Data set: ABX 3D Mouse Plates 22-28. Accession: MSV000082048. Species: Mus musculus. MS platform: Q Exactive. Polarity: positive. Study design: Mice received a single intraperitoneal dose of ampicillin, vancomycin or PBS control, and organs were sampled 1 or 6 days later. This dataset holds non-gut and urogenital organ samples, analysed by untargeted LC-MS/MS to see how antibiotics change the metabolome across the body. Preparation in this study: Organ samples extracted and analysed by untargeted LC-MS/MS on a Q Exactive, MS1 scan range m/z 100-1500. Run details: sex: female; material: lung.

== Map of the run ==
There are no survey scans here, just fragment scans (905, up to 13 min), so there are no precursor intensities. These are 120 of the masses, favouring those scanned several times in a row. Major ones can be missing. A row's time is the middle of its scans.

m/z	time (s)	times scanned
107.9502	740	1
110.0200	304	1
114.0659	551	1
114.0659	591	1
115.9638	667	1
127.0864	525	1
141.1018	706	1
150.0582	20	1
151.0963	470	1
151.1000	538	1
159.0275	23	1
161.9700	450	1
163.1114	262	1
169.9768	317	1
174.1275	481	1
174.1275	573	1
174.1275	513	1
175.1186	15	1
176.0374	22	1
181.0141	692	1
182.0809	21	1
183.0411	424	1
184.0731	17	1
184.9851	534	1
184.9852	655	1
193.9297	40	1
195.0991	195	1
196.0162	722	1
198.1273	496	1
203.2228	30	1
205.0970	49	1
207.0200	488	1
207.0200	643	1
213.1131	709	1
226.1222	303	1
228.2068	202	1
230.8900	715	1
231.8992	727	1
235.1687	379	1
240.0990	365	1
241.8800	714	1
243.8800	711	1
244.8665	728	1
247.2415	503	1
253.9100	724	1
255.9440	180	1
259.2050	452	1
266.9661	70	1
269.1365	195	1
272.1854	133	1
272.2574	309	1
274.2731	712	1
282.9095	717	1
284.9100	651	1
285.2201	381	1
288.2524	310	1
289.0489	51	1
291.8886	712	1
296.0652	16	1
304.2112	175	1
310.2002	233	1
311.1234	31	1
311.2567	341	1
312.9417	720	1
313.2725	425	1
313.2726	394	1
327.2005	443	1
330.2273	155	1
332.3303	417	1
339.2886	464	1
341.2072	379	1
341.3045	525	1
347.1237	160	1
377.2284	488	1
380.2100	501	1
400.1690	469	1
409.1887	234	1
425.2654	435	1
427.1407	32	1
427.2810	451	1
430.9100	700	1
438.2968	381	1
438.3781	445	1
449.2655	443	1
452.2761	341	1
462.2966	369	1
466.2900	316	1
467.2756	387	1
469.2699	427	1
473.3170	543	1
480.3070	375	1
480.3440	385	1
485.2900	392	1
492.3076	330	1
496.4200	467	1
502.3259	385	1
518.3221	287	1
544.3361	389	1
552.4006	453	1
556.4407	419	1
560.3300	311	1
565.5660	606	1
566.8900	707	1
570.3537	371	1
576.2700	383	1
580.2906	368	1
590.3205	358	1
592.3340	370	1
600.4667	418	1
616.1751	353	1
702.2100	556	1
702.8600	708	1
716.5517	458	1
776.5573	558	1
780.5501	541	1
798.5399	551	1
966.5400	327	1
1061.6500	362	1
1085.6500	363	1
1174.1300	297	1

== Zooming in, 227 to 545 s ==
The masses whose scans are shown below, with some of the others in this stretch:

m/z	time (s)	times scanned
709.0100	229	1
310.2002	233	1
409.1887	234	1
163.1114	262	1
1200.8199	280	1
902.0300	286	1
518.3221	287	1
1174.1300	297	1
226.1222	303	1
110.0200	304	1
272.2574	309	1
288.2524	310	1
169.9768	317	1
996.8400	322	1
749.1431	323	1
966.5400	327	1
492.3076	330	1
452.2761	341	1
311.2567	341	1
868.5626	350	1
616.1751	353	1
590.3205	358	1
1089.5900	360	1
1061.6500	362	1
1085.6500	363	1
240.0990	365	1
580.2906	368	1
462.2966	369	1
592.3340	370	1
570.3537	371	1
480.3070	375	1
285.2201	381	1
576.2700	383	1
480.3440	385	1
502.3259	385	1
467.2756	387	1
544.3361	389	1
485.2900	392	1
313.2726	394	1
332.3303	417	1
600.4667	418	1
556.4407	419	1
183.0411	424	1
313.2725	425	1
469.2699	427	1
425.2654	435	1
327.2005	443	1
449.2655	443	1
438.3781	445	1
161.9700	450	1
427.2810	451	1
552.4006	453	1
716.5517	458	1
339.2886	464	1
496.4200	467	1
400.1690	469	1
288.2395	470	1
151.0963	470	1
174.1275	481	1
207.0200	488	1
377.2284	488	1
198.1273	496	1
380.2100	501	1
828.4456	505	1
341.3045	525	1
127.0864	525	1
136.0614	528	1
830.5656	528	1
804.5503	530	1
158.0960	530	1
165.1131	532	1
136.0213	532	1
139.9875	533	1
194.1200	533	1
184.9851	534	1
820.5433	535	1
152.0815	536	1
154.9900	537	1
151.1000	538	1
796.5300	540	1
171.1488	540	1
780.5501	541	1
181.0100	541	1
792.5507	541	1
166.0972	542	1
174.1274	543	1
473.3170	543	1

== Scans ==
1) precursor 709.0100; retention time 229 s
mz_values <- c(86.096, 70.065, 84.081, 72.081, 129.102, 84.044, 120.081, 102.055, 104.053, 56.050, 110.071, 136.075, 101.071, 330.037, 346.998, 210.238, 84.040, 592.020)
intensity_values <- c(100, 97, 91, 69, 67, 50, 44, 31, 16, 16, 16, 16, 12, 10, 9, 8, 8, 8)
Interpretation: Low-mass fragments fit 120.081 C8H10N+, 110.071 C5H8N3+, 102.055 C4H8NO2+, 101.071 C4H9N2O+, 86.096 C5H12N+, 84.081 C5H10N+, 84.044 C4H6NO+, 72.081 C4H10N+, 70.065 C4H8N+, 56.050 C3H6N+. Possible markers: 120.081 (phenylalanine immonium), 110.071 (histidine immonium), 86.096 (leucine or isoleucine immonium).

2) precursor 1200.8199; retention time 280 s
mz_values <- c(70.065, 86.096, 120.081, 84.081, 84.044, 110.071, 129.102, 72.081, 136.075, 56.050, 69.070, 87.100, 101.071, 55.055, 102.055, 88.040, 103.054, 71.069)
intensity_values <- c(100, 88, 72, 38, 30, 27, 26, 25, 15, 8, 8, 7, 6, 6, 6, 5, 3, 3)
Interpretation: Low-mass fragments fit 120.081 C8H10N+, 110.071 C5H8N3+, 102.055 C4H8NO2+, 101.071 C4H9N2O+, 88.040 C3H6NO2+, 86.096 C5H12N+, 84.081 C5H10N+, 84.044 C4H6NO+, 72.081 C4H10N+, 70.065 C4H8N+, 69.070 C5H9+, 56.050 C3H6N+, 55.055 C4H7+. Possible markers: 120.081 (phenylalanine immonium), 110.071 (histidine immonium), 86.096 (leucine or isoleucine immonium).

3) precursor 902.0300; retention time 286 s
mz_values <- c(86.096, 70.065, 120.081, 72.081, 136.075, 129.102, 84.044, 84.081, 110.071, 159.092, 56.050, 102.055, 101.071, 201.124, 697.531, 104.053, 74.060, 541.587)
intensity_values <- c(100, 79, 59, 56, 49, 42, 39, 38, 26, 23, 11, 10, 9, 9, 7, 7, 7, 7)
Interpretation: Low-mass fragments fit 159.092 C10H11N2+, 136.075 C8H10NO+, 129.102 C6H13N2O+, 120.081 C8H10N+, 110.071 C5H8N3+, 102.055 C4H8NO2+, 101.071 C4H9N2O+, 86.096 C5H12N+, 84.081 C5H10N+, 84.044 C4H6NO+, 74.060 C3H8NO+, 72.081 C4H10N+, 70.065 C4H8N+, 56.050 C3H6N+. Possible markers: 159.092 (tryptophan immonium), 136.075 (tyrosine immonium), 120.081 (phenylalanine immonium).

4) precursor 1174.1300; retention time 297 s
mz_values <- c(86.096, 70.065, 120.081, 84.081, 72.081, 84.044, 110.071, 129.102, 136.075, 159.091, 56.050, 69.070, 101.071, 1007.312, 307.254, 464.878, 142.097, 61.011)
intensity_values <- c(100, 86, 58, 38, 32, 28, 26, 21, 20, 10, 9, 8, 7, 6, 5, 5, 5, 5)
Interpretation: Low-mass fragments fit 159.091 C10H11N2+, 120.081 C8H10N+, 101.071 C4H9N2O+, 86.096 C5H12N+, 84.081 C5H10N+, 84.044 C4H6NO+, 72.081 C4H10N+, 70.065 C4H8N+, 69.070 C5H9+, 56.050 C3H6N+. Possible markers: 120.081 (phenylalanine immonium), 86.096 (leucine or isoleucine immonium), 84.081 (lysine or pipecolate immonium).

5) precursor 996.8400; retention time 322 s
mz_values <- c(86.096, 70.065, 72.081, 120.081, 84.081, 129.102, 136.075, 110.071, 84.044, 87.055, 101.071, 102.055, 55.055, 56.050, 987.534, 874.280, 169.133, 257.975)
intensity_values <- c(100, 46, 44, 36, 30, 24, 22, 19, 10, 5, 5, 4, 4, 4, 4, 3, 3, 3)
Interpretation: Low-mass fragments fit 129.102 C6H13N2O+, 120.081 C8H10N+, 110.071 C5H8N3+, 87.055 C3H7N2O+, 86.096 C5H12N+, 84.081 C5H10N+, 84.044 C4H6NO+, 72.081 C4H10N+, 70.065 C4H8N+. Possible markers: 120.081 (phenylalanine immonium), 110.071 (histidine immonium), 86.096 (leucine or isoleucine immonium).

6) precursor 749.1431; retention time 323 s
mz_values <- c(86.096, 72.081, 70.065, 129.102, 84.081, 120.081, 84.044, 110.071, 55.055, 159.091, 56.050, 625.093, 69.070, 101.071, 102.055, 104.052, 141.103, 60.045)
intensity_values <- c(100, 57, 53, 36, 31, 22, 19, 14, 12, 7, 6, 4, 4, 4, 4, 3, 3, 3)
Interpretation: Low-mass fragments fit 159.091 C10H11N2+, 120.081 C8H10N+, 110.071 C5H8N3+, 86.096 C5H12N+, 84.081 C5H10N+, 84.044 C4H6NO+, 72.081 C4H10N+, 70.065 C4H8N+, 56.050 C3H6N+, 55.055 C4H7+. Possible markers: 120.081 (phenylalanine immonium), 86.096 (leucine or isoleucine immonium), 84.081 (lysine or pipecolate immonium).

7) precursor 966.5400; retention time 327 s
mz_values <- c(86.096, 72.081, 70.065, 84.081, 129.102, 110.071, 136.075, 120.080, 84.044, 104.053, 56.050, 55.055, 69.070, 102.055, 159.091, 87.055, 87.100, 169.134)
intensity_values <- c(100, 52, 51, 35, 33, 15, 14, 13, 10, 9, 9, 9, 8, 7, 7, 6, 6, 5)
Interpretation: Low-mass fragments fit 169.134 C9H17N2O+, 159.091 C10H11N2+, 129.102 C6H13N2O+, 120.080 C8H10N+, 110.071 C5H8N3+, 102.055 C4H8NO2+, 87.055 C3H7N2O+, 86.096 C5H12N+, 84.081 C5H10N+, 84.044 C4H6NO+, 72.081 C4H10N+, 70.065 C4H8N+, 69.070 C5H9+, 56.050 C3H6N+, 55.055 C4H7+. Possible markers: 84.081 (lysine or pipecolate immonium), 70.065 (proline immonium).

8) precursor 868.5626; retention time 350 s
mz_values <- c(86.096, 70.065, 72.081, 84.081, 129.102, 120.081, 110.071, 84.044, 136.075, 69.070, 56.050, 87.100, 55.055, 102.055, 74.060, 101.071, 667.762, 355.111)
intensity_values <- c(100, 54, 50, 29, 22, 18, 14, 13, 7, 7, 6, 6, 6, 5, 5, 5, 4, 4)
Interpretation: Low-mass fragments fit 120.081 C8H10N+, 110.071 C5H8N3+, 86.096 C5H12N+, 84.081 C5H10N+, 84.044 C4H6NO+, 72.081 C4H10N+, 70.065 C4H8N+, 69.070 C5H9+, 56.050 C3H6N+, 55.055 C4H7+. Possible markers: 120.081 (phenylalanine immonium), 86.096 (leucine or isoleucine immonium), 84.081 (lysine or pipecolate immonium).

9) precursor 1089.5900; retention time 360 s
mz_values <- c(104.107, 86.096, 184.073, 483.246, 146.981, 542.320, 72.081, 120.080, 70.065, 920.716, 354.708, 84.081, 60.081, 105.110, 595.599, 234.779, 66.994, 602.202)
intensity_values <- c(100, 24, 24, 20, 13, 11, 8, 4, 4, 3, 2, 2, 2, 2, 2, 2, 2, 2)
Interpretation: Low-mass fragments fit 104.107 C5H14NO+, 86.096 C5H12N+, 72.081 C4H10N+. Possible markers: 104.107 (choline).

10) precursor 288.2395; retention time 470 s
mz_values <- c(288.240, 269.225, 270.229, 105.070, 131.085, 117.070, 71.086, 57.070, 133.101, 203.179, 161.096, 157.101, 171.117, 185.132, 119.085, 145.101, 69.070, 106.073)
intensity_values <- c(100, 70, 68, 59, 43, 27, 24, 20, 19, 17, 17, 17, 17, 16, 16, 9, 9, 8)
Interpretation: A weak lead: FA 20:4, C20H32O2, [M+H-H2O]+. The selected precursor is its M+1 isotope peak. Estimated probability 0.53.

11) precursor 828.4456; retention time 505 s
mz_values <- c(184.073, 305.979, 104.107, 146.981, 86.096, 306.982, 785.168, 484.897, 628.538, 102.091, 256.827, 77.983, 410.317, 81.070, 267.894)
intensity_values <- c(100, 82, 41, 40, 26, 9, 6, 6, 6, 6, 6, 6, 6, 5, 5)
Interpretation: Low-mass fragments fit 104.107 C5H14NO+, 102.091 C5H12NO+, 86.096 C5H12N+, 81.070 C6H9+. Possible markers: 104.107 (choline).

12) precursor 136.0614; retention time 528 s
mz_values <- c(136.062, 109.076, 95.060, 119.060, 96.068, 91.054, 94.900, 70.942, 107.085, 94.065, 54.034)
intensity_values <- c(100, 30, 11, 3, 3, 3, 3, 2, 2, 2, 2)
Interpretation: Ion formula C5H6N5+; adduct and structure open.

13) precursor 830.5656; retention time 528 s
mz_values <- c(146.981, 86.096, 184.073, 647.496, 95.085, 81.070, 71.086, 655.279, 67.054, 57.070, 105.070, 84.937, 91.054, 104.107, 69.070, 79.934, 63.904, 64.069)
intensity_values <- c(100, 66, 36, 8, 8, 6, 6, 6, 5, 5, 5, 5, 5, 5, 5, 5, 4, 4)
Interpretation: C46H82NNaO8P+; most likely C46H82NO8P as [M+Na]+. No structure assigned. Estimated probability 0.88. Likely class: Glycerophospholipids.
Annotated peaks:
- 57.070 = C4H9+
- 67.054 = C5H7+
- 69.070 = C5H9+
- 71.086 = C5H11+
- 81.070 = C6H9+
- 86.096 = C5H12N+
- 91.054 = C7H7+
- 95.085 = C7H11+
- 104.107 = C5H14NO+
- 105.070 = C8H9+
- 146.981 = C2H5NaO4P+

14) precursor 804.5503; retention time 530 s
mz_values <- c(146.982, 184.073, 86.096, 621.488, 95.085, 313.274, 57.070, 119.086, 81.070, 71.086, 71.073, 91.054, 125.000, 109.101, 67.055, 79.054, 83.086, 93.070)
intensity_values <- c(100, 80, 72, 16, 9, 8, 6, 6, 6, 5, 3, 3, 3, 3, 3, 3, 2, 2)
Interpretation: C44H80NNaO8P+; most likely C44H80NO8P as [M+Na]+. No structure assigned. Estimated probability 0.76. Likely class: Glycerophospholipids.
Annotated peaks:
- 57.070 = C4H9+
- 71.086 = C5H11+
- 81.070 = C6H9+
- 86.096 = C5H12N+
- 95.085 = C7H11+
- 119.086 = C9H11+
- 146.982 = C2H5NaO4P+
- 313.274 = C19H37O3+
- 621.488 = C41H65O4+

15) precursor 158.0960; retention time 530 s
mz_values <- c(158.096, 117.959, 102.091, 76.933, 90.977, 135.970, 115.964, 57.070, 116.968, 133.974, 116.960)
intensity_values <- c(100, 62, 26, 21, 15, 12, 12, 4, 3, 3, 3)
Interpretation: Likely inorganic or metal-containing ion. A better scan would help confirm this. Estimated probability 0.78.

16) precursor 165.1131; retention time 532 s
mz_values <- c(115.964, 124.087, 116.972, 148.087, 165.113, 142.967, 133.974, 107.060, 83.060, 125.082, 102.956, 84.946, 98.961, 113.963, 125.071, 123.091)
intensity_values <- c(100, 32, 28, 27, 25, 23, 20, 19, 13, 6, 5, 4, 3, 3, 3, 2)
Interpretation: Tentative composition C8H13N4+. Some main peaks are unassigned, so the spectrum may be mixed.

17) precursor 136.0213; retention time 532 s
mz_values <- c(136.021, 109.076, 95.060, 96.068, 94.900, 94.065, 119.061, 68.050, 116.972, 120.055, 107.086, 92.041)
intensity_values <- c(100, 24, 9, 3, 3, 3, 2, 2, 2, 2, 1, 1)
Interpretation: No confident match or formula.

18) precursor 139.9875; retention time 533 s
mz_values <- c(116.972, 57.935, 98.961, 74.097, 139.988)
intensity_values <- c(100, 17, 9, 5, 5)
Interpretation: Likely inorganic or metal-containing ion. A better scan would help confirm this. Estimated probability 0.78.

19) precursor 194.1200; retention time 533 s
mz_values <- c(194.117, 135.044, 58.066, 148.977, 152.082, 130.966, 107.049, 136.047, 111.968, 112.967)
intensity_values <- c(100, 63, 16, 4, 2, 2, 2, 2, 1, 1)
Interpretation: C11H16NO2+; most likely C11H15NO2 as [M+H]+. No structure assigned. Estimated probability 0.87.
Annotated peaks:
- 58.066 = C3H8N+
- 135.044 = C8H7O2+
- 194.117 = C11H16NO2+ precursor
Candidates for C11H15NO2 [M+H]+, with the chance of each:
- Butyl 4-aminobenzoate, CCCCOC(=O)c1ccc(N)cc1 0.36
- pentyl pyridine-4-carboxylate, CCCCCOC(=O)c1ccncc1 0.04
- other 0.60

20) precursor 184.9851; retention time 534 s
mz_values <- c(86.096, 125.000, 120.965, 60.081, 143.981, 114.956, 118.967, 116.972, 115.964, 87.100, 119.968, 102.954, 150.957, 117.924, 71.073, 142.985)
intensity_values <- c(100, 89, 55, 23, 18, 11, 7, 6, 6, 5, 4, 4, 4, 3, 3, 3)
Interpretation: Likely inorganic or metal-containing ion. Estimated probability 0.80.

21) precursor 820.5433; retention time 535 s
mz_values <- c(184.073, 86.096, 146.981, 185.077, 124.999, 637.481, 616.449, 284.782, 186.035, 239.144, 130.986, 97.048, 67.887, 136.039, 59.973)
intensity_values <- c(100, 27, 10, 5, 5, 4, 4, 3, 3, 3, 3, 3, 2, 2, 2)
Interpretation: Likely the lipid PC 38:7;O (C46H78NO9P, [M+H]+). Estimated probability 0.86.
Annotated peaks:
- 86.096 = C5H12N+
- 124.999 = C2H6O4P+
- 184.073 = C5H15NO4P+

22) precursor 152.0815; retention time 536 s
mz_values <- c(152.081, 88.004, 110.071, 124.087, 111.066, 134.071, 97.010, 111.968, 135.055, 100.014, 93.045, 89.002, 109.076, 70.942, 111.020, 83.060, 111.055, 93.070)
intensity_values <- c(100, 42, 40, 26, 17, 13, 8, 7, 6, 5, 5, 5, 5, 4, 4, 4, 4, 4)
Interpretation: Tentative composition C7H10N3O+. Estimated probability 0.72.
Annotated peaks:
- 83.060 = C4H7N2+
- 93.045 = C5H5N2+
- 109.076 = C6H9N2+
- 110.071 = C5H8N3+
- 111.055 = C5H7N2O+
- 124.087 = C6H10N3+
- 134.071 = C7H8N3+
- 135.055 = C7H7N2O+
- 152.081 = C7H10N3O+ precursor

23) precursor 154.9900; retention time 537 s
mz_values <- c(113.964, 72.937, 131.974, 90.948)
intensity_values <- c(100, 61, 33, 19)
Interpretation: Likely inorganic or metal-containing ion. Estimated probability 0.80.

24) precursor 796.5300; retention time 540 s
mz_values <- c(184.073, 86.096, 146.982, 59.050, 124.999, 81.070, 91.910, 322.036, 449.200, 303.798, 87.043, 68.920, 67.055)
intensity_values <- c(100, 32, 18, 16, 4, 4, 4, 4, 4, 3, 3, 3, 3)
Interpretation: Low-mass fragments fit 86.096 C5H12N+, 59.050 C3H7O+.

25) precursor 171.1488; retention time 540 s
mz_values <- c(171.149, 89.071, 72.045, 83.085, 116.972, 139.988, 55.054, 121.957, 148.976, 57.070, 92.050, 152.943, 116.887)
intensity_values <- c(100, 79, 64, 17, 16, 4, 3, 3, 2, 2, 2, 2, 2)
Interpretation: [M+H]+ of C9H18N2O; best candidate, uncertain: 3-Cyclohexyl-1,1-dimethylurea, CN(C)C(=O)NC1CCCCC1. Estimated probability 0.58.
Annotated peaks:
- 72.045 = C3H6NO+
- 83.085 = C6H11+
- 89.071 = C3H9N2O+
- 171.149 = C9H19N2O+ precursor
Candidates for C9H18N2O [M+H]+, with the chance of each:
- 3-Cyclohexyl-1,1-dimethylurea, CN(C)C(=O)NC1CCCCC1 0.58
- other 0.42

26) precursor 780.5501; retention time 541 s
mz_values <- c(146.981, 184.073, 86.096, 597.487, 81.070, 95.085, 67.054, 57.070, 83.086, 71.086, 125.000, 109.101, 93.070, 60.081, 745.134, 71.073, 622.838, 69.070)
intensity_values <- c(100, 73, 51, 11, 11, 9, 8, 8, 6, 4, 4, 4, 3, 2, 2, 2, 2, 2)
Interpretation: Tentative composition C42H80NNaO8P+. Estimated probability 0.88.
Annotated peaks:
- 57.070 = C4H9+
- 67.054 = C5H7+
- 81.070 = C6H9+
- 83.086 = C6H11+
- 86.096 = C5H12N+
- 95.085 = C7H11+
- 146.981 = C2H5NaO4P+

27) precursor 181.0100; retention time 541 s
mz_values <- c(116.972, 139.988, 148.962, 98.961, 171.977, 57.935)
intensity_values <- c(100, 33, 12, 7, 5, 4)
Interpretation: Likely inorganic or metal-containing ion. Estimated probability 0.80.

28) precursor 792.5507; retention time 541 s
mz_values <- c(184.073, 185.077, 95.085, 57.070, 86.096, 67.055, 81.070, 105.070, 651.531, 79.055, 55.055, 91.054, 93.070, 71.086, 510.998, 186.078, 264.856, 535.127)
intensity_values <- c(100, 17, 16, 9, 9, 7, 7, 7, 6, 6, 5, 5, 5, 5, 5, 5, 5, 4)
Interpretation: Tentative composition C45H79NO8P+. Estimated probability 0.85. Likely class: Glycerophospholipids.
Annotated peaks:
- 55.055 = C4H7+
- 57.070 = C4H9+
- 67.055 = C5H7+
- 71.086 = C5H11+
- 79.055 = C6H7+
- 81.070 = C6H9+
- 86.096 = C5H12N+
- 91.054 = C7H7+
- 93.070 = C7H9+
- 95.085 = C7H11+
- 105.070 = C8H9+
- 184.073 = C5H15NO4P+

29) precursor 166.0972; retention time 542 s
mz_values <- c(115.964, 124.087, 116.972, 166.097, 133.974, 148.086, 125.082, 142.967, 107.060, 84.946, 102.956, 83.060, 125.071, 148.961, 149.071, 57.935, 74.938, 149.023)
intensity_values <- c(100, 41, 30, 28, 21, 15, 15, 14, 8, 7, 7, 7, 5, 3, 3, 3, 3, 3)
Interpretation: Tentative composition C8H12N3O+. A better scan would help confirm this. Some main peaks are unassigned, so the spectrum may be mixed.

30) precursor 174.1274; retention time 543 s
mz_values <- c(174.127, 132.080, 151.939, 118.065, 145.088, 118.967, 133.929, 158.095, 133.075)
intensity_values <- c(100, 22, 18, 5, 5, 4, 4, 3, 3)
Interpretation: [M+H]+ of C12H15N, probably 2,2,4-Trimethyl-1,2-dihydroquinoline, CC1=CC(C)(C)Nc2ccccc21. Estimated probability 0.79.
Annotated peaks:
- 118.065 = C8H8N+
- 132.080 = C9H10N+
- 145.088 = C10H11N+•
- 158.095 = C11H12N+
- 174.127 = C12H16N+ precursor
Candidates for C12H15N [M+H]+, with the chance of each:
- 2,2,4-Trimethyl-1,2-dihydroquinoline, CC1=CC(C)(C)Nc2ccccc21 0.79
- other 0.21

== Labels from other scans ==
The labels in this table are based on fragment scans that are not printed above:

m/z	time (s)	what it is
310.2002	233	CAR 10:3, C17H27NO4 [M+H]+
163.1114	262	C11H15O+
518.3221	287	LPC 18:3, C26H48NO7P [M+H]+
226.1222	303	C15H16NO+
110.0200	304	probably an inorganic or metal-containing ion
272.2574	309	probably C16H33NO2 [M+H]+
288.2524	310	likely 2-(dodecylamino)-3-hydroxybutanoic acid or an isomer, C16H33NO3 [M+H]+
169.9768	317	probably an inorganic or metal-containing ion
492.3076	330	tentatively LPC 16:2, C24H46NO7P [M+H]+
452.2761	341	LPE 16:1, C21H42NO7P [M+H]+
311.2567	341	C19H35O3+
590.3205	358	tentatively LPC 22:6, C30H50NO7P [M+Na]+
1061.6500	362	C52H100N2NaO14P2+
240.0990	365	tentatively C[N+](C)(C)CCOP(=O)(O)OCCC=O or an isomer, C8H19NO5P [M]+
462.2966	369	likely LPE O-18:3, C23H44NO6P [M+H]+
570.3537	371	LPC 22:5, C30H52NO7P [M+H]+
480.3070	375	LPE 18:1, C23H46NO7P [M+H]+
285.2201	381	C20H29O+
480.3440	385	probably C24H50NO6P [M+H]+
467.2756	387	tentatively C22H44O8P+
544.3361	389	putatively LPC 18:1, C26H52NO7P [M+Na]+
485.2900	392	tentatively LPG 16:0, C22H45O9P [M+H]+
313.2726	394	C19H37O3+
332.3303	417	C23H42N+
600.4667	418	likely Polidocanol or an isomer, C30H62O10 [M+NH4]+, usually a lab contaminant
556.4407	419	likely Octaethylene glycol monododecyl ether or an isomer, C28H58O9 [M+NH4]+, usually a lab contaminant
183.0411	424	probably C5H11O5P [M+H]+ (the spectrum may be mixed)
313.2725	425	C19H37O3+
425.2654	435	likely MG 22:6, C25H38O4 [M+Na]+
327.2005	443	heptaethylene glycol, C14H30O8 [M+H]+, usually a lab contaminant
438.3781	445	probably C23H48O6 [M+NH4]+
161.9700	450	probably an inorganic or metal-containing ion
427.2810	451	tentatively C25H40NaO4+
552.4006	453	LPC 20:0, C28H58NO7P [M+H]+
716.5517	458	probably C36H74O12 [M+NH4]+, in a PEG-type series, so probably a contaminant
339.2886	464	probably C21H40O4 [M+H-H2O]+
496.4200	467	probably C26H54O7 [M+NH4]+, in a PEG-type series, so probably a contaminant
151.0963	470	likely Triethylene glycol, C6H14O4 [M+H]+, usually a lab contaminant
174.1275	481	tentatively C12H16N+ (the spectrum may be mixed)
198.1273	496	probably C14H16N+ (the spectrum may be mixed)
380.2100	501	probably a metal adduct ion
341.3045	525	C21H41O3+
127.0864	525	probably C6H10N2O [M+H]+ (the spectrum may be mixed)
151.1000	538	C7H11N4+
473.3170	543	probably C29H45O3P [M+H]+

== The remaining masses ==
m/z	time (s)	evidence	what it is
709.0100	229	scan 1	not assigned
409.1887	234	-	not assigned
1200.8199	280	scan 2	not assigned
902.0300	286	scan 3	not assigned
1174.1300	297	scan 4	not assigned
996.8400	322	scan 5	not assigned
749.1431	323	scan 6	not assigned
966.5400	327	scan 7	not assigned
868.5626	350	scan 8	not assigned
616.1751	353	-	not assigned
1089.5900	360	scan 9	not assigned
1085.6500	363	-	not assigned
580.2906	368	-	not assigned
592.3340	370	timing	probably [M+Na]+ of the molecule that gives 570.3537 (LPC 22:5)
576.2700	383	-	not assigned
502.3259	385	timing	probably [M+Na]+ of the molecule that gives 480.3440 (C24H50NO6P)
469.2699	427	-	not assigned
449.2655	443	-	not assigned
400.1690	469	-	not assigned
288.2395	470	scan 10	perhaps an isotope peak of C20H31O+
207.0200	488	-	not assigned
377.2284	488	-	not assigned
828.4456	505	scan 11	not assigned
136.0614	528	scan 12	probably C5H6N5+
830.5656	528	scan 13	probably C46H82NO8P [M+Na]+
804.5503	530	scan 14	probably C44H80NO8P [M+Na]+
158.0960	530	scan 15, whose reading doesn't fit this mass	not assigned
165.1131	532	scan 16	tentatively C8H13N4+ (the spectrum may be mixed)
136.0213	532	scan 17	not assigned
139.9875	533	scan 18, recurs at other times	probably an inorganic or metal-containing ion (perhaps background, or a peak's tail)
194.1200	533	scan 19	probably C11H15NO2 [M+H]+
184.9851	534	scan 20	probably an inorganic or metal-containing ion
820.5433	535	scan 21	likely PC 38:7;O, C46H78NO9P [M+H]+
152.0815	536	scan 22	tentatively C7H10N3O+
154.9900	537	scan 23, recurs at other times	probably an inorganic or metal-containing ion (perhaps background, or a peak's tail)
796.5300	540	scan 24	not assigned
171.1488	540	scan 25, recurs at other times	tentatively 3-Cyclohexyl-1,1-dimethylurea, C9H18N2O [M+H]+ (perhaps background, or a peak's tail)
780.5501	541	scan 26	tentatively C42H80NNaO8P+
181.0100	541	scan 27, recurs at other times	probably an inorganic or metal-containing ion (perhaps background, or a peak's tail)
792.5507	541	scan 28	tentatively C45H79NO8P+
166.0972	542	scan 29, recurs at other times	tentatively C8H12N3O+ (the spectrum may be mixed) (perhaps background, or a peak's tail)
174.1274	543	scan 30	likely 2,2,4-Trimethyl-1,2-dihydroquinoline, C12H15N [M+H]+, usually a lab contaminant

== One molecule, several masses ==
- At 371 s, 2 masses probably come from one molecule, LPC 22:5 (C30H52NO7P): 570.3537 [M+H]+ and 592.3340 [M+Na]+.
- At 385 s, 2 masses probably come from one molecule, C24H50NO6P: 480.3440 [M+H]+ and 502.3259 [M+Na]+.